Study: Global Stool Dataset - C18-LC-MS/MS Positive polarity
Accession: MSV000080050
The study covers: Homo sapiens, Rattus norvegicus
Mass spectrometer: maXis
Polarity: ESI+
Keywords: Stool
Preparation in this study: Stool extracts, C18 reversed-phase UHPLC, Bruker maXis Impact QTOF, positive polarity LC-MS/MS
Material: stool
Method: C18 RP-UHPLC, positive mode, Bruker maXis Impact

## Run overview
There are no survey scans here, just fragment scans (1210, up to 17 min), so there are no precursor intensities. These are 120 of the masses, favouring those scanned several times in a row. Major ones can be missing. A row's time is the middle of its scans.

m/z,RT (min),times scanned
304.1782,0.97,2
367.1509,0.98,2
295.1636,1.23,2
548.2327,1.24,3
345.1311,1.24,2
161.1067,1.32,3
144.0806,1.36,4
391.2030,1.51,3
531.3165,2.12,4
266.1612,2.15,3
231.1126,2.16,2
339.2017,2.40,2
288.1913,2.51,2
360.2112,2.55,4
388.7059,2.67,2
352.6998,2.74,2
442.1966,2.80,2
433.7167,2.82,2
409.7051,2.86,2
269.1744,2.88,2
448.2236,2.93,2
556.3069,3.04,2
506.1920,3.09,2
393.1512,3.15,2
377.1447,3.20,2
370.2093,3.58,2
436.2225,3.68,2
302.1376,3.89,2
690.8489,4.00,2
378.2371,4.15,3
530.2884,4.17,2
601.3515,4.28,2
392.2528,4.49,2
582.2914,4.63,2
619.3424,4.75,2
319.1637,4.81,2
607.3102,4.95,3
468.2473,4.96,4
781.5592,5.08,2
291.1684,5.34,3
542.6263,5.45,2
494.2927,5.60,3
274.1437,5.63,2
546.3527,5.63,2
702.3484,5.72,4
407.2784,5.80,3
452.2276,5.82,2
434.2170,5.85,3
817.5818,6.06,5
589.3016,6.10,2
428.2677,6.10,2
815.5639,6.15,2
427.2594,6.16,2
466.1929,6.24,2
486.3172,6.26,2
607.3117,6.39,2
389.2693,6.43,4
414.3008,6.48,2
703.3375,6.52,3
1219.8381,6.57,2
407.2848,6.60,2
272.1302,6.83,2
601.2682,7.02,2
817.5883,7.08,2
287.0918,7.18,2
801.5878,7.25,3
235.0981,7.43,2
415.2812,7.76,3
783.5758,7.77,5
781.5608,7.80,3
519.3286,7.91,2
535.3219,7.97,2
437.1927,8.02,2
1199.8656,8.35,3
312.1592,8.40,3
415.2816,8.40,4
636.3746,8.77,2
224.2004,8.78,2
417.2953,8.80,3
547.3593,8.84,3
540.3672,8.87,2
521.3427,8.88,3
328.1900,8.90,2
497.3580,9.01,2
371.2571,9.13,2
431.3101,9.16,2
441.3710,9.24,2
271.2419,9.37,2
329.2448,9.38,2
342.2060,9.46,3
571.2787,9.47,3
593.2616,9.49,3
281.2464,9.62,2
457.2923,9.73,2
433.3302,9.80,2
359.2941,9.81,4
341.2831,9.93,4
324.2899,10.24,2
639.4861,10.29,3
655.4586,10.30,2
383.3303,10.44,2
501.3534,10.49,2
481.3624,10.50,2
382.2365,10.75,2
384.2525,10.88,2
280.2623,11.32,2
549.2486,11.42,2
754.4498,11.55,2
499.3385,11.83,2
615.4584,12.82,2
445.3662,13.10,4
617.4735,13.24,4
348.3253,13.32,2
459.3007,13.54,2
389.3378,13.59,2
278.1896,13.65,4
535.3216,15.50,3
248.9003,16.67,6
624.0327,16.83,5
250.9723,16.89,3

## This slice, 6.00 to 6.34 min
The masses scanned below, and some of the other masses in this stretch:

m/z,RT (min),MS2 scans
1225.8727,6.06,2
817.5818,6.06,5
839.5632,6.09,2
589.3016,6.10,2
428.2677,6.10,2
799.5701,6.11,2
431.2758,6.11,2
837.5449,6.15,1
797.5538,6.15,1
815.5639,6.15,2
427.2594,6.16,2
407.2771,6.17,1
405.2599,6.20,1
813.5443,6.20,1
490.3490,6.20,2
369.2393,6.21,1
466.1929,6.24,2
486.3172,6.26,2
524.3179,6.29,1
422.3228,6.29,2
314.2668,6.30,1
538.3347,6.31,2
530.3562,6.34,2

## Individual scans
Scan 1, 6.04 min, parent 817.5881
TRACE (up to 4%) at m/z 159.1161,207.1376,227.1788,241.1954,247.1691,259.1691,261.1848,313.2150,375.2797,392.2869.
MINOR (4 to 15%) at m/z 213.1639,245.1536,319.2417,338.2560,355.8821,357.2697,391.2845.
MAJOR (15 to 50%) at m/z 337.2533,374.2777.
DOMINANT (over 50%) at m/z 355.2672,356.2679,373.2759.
Composition C48H81O10+; not identified further. Class: Steroids and steroid derivatives.
Peaks:
213.1639 C16H21+
245.1536 C16H21O2+
319.2417 C24H31+
337.2533 C24H33O+
373.2759 C24H37O3+
391.2845 C24H39O4+

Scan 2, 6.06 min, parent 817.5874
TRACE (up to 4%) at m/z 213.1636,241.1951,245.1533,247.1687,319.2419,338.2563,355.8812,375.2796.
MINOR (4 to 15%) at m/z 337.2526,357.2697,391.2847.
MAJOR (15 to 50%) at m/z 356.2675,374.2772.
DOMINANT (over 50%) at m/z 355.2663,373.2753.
Composition C48H81O10+; not identified further.
Peaks:
337.2526 C24H33O+
373.2753 C24H37O3+
391.2847 C24H39O4+

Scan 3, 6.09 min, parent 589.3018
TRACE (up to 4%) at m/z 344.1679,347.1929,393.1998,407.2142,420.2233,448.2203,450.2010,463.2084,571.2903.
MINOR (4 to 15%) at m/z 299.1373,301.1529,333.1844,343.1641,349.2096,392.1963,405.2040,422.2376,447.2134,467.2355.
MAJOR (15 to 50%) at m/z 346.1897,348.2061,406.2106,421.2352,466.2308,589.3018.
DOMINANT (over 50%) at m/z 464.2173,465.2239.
Likely formula C33H40N4O6 ([M+H]+, ion C33H41N4O6+).
Peaks:
333.1844 C23H25O2+
343.1641 C19H23N2O4+
346.1897 C22H24N3O+
348.2061 C22H26N3O+
406.2106 C24H28N3O3+ (loss of C9H13NO3)
447.2134 C28H31O5+ (loss of C5H10N4O)
465.2239 C28H33O6+ (loss of C5H8N4)
466.2308 C26H32N3O5+ (loss of C7H9NO)
589.3018 C33H41N4O6+ (precursor)
Structure candidates for C33H40N4O6 [M+H]+, most likely first:
CC=C1C(=CC2=NC(=Cc3[nH]c(CC4NC(=O)C(CC)=C4C)c(C)c3CCC(=O)O)C(CCC(=O)O)=C2C)NC(=O)C1C (in silico) 13%
other 87%

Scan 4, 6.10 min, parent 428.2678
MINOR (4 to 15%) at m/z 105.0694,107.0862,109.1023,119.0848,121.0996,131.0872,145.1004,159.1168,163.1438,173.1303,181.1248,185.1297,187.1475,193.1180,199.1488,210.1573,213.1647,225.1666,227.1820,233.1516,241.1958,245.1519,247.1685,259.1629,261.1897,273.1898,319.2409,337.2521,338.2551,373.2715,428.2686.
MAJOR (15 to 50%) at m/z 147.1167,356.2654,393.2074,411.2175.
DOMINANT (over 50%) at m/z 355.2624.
By mass alone: 159.1168 C12H15+, 147.1167 C11H15+, 109.1023 C8H13+, 107.0862 C8H11+.

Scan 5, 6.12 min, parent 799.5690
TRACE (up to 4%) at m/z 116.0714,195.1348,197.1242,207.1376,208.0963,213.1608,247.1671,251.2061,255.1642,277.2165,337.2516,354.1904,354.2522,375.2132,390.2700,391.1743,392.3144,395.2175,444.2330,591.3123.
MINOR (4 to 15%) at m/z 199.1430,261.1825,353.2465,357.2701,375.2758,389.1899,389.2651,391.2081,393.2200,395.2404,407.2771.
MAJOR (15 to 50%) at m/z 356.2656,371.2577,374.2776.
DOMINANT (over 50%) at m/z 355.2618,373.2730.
Ion formula probably C48H79O9+. This ion alone may not settle the call.
Peaks:
261.1825 C17H25O2+
353.2465 C24H33O2+
355.2618 C24H35O2+
371.2577 C24H35O3+
373.2730 C24H37O3+
389.1899 C29H25O+
389.2651 C24H37O4+
393.2200 C29H29O+
395.2404 C22H35O6+
407.2771 C24H39O5+

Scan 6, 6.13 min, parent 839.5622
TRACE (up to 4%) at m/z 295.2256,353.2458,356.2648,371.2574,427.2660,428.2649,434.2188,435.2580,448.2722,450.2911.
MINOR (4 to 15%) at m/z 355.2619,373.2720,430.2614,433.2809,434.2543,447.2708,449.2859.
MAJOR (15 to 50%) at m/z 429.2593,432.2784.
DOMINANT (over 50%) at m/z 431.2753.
Composition C48H80NaO10+; not identified further.

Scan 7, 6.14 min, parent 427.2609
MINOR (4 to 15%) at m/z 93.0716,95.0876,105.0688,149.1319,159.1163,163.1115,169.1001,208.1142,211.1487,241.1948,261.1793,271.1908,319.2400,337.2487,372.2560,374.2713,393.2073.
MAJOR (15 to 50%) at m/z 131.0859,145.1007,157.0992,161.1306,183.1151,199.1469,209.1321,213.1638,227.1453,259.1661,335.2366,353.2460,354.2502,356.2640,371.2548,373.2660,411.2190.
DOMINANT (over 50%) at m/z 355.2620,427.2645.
Formula candidates: C22H39N2O4S+ 0.13.

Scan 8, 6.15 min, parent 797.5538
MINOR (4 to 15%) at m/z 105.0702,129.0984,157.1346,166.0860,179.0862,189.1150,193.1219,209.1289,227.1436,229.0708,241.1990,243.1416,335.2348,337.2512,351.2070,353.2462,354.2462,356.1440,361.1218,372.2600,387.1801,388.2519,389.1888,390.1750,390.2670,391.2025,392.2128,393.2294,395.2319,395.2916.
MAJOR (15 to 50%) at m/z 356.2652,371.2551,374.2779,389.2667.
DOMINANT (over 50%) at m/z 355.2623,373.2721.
By mass alone: 157.1346 C8H17N2O+, 105.0702 C8H9+.

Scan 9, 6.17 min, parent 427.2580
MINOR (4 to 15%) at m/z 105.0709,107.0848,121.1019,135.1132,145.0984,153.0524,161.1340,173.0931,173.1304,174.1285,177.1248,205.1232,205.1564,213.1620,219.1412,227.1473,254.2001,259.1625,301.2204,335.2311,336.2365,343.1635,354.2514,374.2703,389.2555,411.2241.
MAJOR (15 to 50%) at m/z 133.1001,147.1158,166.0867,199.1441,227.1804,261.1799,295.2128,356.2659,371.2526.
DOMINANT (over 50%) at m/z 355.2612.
Precursor loses C5H8O4 to 295.2128. By mass alone: 121.1019 C9H13+.

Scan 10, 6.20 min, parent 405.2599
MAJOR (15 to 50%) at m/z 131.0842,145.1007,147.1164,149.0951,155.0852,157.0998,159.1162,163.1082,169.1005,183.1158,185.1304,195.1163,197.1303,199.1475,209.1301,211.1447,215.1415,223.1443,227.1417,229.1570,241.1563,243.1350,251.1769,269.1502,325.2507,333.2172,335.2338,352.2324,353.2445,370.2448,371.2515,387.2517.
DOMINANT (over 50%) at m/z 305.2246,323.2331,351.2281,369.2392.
Level 3: C24H36O5 | [M+H]+ | 3a-7,12-diketo-cholanic-acid or isomer | CC(CCC(=O)O)C1CCC2C3C(=O)CC4CC(O)CCC4(C)C3CC(=O)C12C.
Peaks:
145.1007 C11H13+
147.1164 C11H15+
157.0998 C12H13+
159.1162 C12H15+
169.1005 C13H13+
183.1158 C14H15+
185.1304 C14H17+
195.1163 C15H15+
197.1303 C15H17+
199.1475 C15H19+
209.1301 C16H17+
215.1415 C15H19O+ (loss of C9H18O4)
227.1417 C16H19O+ (loss of C8H18O4)
229.1570 C16H21O+ (loss of C8H16O4)
243.1350 C16H19O2+ (loss of C8H18O3)
305.2246 C23H29+
323.2331 C23H31O+
333.2172 C24H29O+
351.2281 C24H31O2+ (loss of 3 H2O)
369.2392 C24H33O3+ (loss of 2 H2O)
387.2517 C24H35O4+ (loss of H2O)

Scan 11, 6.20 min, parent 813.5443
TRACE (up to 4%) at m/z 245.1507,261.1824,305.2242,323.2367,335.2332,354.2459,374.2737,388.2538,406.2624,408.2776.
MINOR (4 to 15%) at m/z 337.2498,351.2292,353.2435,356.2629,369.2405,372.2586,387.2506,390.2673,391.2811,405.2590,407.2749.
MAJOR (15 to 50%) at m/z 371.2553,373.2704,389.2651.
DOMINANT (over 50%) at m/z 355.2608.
Ion formula probably C48H77O10+.
Peaks:
337.2498 C24H33O+
351.2292 C24H31O2+
353.2435 C24H33O2+
355.2608 C24H35O2+
369.2405 C24H33O3+
371.2553 C24H35O3+
373.2704 C24H37O3+
387.2506 C24H35O4+
389.2651 C24H37O4+
391.2811 C24H39O4+

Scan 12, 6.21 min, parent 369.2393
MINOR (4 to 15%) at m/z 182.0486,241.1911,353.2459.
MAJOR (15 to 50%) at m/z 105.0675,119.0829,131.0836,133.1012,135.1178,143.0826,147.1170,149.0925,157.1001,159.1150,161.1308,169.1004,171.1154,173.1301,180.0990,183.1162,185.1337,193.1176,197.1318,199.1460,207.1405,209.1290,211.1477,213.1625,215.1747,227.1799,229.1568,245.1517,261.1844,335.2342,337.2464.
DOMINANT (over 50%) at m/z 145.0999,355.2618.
Elutes with scan 10, and together they fit one molecule, C24H36O5, as [M+H]+ there and [M+H-2H2O]+ here. That would make the ion C24H33O3+.
Peaks:
131.0836 C10H11+
133.1012 C10H13+
135.1178 C10H15+
145.0999 C11H13+
147.1170 C11H15+
157.1001 C12H13+
159.1150 C12H15+
161.1308 C12H17+
169.1004 C13H13+
171.1154 C13H15+ (loss of C11H18O3)
173.1301 C13H17+ (loss of C11H16O3)
183.1162 C14H15+ (loss of C10H18O3)
185.1337 C14H17+ (loss of C10H16O3)
197.1318 C15H17+ (loss of C9H16O3)
199.1460 C15H19+ (loss of C9H14O3)
211.1477 C16H19+ (loss of C8H14O3)
213.1625 C16H21+ (loss of C8H12O3)
227.1799 C17H23+ (loss of C7H10O3)
229.1568 C16H21O+ (loss of C8H12O2)
245.1517 C16H21O2+ (loss of C8H12O)
261.1844 C17H25O2+ (loss of C7H8O)

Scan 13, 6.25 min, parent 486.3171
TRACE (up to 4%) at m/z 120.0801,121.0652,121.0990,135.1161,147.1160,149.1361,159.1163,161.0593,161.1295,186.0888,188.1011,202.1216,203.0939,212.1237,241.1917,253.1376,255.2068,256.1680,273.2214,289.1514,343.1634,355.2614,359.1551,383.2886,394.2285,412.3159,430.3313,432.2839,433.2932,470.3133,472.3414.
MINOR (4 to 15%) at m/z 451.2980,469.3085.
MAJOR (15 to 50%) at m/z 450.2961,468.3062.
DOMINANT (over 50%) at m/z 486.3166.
Composition C29H44NO5+; not identified further.
Peaks:
120.0801 C8H10N+
135.1161 C10H15+
147.1160 C11H15+
159.1163 C12H15+
161.0593 C10H9O2+
202.1216 C13H16NO+
273.2214 C19H29O+
430.3313 C27H44NO3+ (loss of C2O2)
433.2932 C26H41O5+ (loss of C3H3N)
450.2961 C29H40NO3+ (loss of 2 H2O)
468.3062 C29H42NO4+ (loss of H2O)
486.3166 C29H44NO5+ (precursor)

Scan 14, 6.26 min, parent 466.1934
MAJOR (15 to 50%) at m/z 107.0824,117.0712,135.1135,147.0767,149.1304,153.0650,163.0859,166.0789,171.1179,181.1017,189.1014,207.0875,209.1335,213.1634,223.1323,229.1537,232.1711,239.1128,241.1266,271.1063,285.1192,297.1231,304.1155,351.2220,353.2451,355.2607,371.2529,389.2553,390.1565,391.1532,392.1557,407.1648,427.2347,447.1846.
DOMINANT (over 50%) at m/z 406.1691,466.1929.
Ion formula probably C25H28N3O6+. A better scan would help confirm this.
Peaks:
107.0824 C3H11N2O2+
117.0712 C9H9+
135.1135 C5H15N2O2+
147.0767 C5H11N2O3+
149.1304 C11H17+
153.0650 C7H9N2O2+
163.0859 C9H11N2O+
171.1179 C13H15+
181.1017 C14H13+
189.1014 C11H13N2O+
207.0875 C8H15O6+
209.1335 C16H17+
213.1634 C16H21+
223.1323 C13H19O3+
229.1537 C11H21N2O3+
232.1711 C15H22NO+
271.1063 C15H15N2O3+ (loss of C10H13NO3)
297.1231 C17H17N2O3+ (loss of C8H11NO3)
304.1155 C16H18NO5+ (loss of C9H10N2O)
391.1532 C24H23O5+ (loss of CH5N3O)
392.1557 C22H22N3O4+ (loss of C3H6O2)
466.1929 C25H28N3O6+ (precursor)
Structure candidates for C25H27N3O6 [M+H]+, most likely first:
Uroerythrin, C=CC1=C(C)C(=O)N=C1C=c1[nH]c(=Cc2[nH]c(O)c(C)c2CCC(=O)O)c(CCC(=O)O)c1C 25%
C=CC1=C(C)C(=O)NC1=Cc1[nH]c(C=C2NC(=O)C(C)=C2CCC(=O)O)c(CCC(=O)O)c1C 8%
C=CC1=C(C)C(=Cc2[nH]c(C=C3NC(=O)C(C)=C3CCC(=O)O)c(CCC(=O)O)c2C)NC1=O 5%
C=Cc1c(C=c2[nH]c(=CC3=NC(=O)C(C)=C3CCC(=O)O)c(CCC(=O)O)c2C)[nH]c(O)c1C 4%
C=CC1=C(C)C(C=c2[nH]c(=Cc3[nH]c(O)c(C)c3CCC(=O)O)c(CCC(=O)O)c2C)=NC1=O 3%
other 55%

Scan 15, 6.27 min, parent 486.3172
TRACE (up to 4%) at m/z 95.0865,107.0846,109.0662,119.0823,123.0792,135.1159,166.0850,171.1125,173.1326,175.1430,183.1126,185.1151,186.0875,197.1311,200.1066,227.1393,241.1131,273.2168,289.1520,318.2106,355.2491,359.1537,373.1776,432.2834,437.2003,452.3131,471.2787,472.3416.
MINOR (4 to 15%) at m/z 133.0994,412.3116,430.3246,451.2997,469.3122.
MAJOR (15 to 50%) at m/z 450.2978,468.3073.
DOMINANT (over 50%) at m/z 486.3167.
Composition C29H44NO5+; not identified further. A better scan would help confirm this.
Peaks:
95.0865 C7H11+
107.0846 C8H11+
109.0662 C7H9O+
123.0792 C8H11O+
133.0994 C10H13+
135.1159 C10H15+
166.0850 C9H12NO2+
173.1326 C13H17+
185.1151 C10H17O3+
197.1311 C15H17+
200.1066 C13H14NO+
355.2491 C20H35O5+ (loss of C9H9N)
450.2978 C29H40NO3+ (loss of 2 H2O)
468.3073 C29H42NO4+ (loss of H2O)
486.3167 C29H44NO5+ (precursor)

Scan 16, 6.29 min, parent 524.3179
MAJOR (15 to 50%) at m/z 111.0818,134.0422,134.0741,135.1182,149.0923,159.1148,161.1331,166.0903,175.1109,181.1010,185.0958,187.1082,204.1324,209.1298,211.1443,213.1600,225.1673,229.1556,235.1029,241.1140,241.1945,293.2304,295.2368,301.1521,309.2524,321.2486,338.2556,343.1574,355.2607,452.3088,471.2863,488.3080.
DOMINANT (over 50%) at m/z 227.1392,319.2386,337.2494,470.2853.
Ion formula probably C28H46NO8+.

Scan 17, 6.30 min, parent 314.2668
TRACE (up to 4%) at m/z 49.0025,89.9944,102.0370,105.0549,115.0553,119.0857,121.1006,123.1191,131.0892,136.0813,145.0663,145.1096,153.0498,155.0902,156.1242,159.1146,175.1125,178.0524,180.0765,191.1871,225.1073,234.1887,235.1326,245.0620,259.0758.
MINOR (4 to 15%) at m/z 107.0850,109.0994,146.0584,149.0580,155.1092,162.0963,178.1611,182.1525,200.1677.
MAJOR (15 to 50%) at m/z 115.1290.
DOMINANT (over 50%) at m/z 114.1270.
Ion formula probably C18H36NO3+.
Peaks:
107.0850 C8H11+
109.0994 C8H13+
114.1270 C7H16N+
182.1525 C11H20NO+ (loss of C7H16O2)

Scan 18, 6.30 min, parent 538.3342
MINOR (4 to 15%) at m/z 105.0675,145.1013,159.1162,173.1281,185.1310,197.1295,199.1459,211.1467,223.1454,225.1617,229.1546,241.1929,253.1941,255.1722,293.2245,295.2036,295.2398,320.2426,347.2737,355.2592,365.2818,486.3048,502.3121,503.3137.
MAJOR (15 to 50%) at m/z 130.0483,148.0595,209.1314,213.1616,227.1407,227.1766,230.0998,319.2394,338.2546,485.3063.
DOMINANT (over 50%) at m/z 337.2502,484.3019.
[M+H]+ of Glu-CA (C29H47NO8); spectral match. CC(CCC(=O)NC(CCC(=O)O)C(=O)O)C1CCC2C3C(O)CC4CC(O)CCC4(C)C3CC(O)C12C.
Peaks:
130.0483 C5H8NO3+
145.1013 C11H13+
148.0595 C5H10NO4+ (piece *NC(CCC(=O)O)C(=O)O)
159.1162 C12H15+
185.1310 C14H17+
199.1459 C15H19+
209.1314 C16H17+
211.1467 C16H19+
213.1616 C16H21+
223.1454 C17H19+
225.1617 C17H21+
227.1407 C16H19O+
227.1766 C17H23+
230.0998 C10H16NO5+ (piece *C(C)CCC(=O)NC(CCC(=O)O)C(=O)O)
241.1929 C18H25+
255.1722 C18H23O+
293.2245 C22H29+
295.2036 C21H27O+
295.2398 C22H31+
484.3019 C29H42NO5+ (loss of 3 H2O)
502.3121 C29H44NO6+ (loss of 2 H2O)

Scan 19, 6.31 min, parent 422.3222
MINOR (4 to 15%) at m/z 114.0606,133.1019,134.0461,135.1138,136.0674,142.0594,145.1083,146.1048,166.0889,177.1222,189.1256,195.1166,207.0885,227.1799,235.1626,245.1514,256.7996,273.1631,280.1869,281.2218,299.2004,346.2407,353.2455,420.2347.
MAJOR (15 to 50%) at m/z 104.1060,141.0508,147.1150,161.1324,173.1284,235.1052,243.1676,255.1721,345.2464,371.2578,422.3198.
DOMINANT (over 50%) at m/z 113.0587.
By mass alone: 161.1324 C12H17+, 104.1060 C5H14NO+.

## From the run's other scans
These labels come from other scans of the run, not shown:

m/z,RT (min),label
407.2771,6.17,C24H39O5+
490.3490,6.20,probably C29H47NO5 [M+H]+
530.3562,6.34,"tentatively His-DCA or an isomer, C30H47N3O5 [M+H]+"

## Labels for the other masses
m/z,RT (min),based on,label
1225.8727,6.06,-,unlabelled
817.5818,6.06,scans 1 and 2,C48H81O10+
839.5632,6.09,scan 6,C48H80NaO10+
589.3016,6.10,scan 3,probably C33H40N4O6 [M+H]+
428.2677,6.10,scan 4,unlabelled
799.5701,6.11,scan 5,tentatively C48H79O9+
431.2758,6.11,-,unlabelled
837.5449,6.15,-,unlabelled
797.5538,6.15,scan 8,unlabelled
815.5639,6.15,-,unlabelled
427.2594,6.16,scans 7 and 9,unlabelled
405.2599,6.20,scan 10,"tentatively 3a-7,12-diketo-cholanic-acid or an isomer, C24H36O5 [M+H]+"
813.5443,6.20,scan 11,tentatively C48H77O10+
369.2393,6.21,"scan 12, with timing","probably [M+H-2H2O]+ of the molecule that gives 405.2599 (tentatively 3a-7,12-diketo-cholanic-acid or an isomer)"
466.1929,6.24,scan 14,tentatively C25H28N3O6+
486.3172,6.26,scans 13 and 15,C29H44NO5+
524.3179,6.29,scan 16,tentatively C28H46NO8+
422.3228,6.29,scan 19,unlabelled
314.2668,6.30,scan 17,tentatively C18H36NO3+
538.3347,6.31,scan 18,"putatively Glu-CA, C29H47NO8 [M+H]+"

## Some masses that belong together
- At 6.20 min, 2 masses probably come from one molecule, tentatively 3a-7,12-diketo-cholanic-acid or an isomer (C24H36O5): 405.2599 [M+H]+ and 369.2393 [M+H-2H2O]+.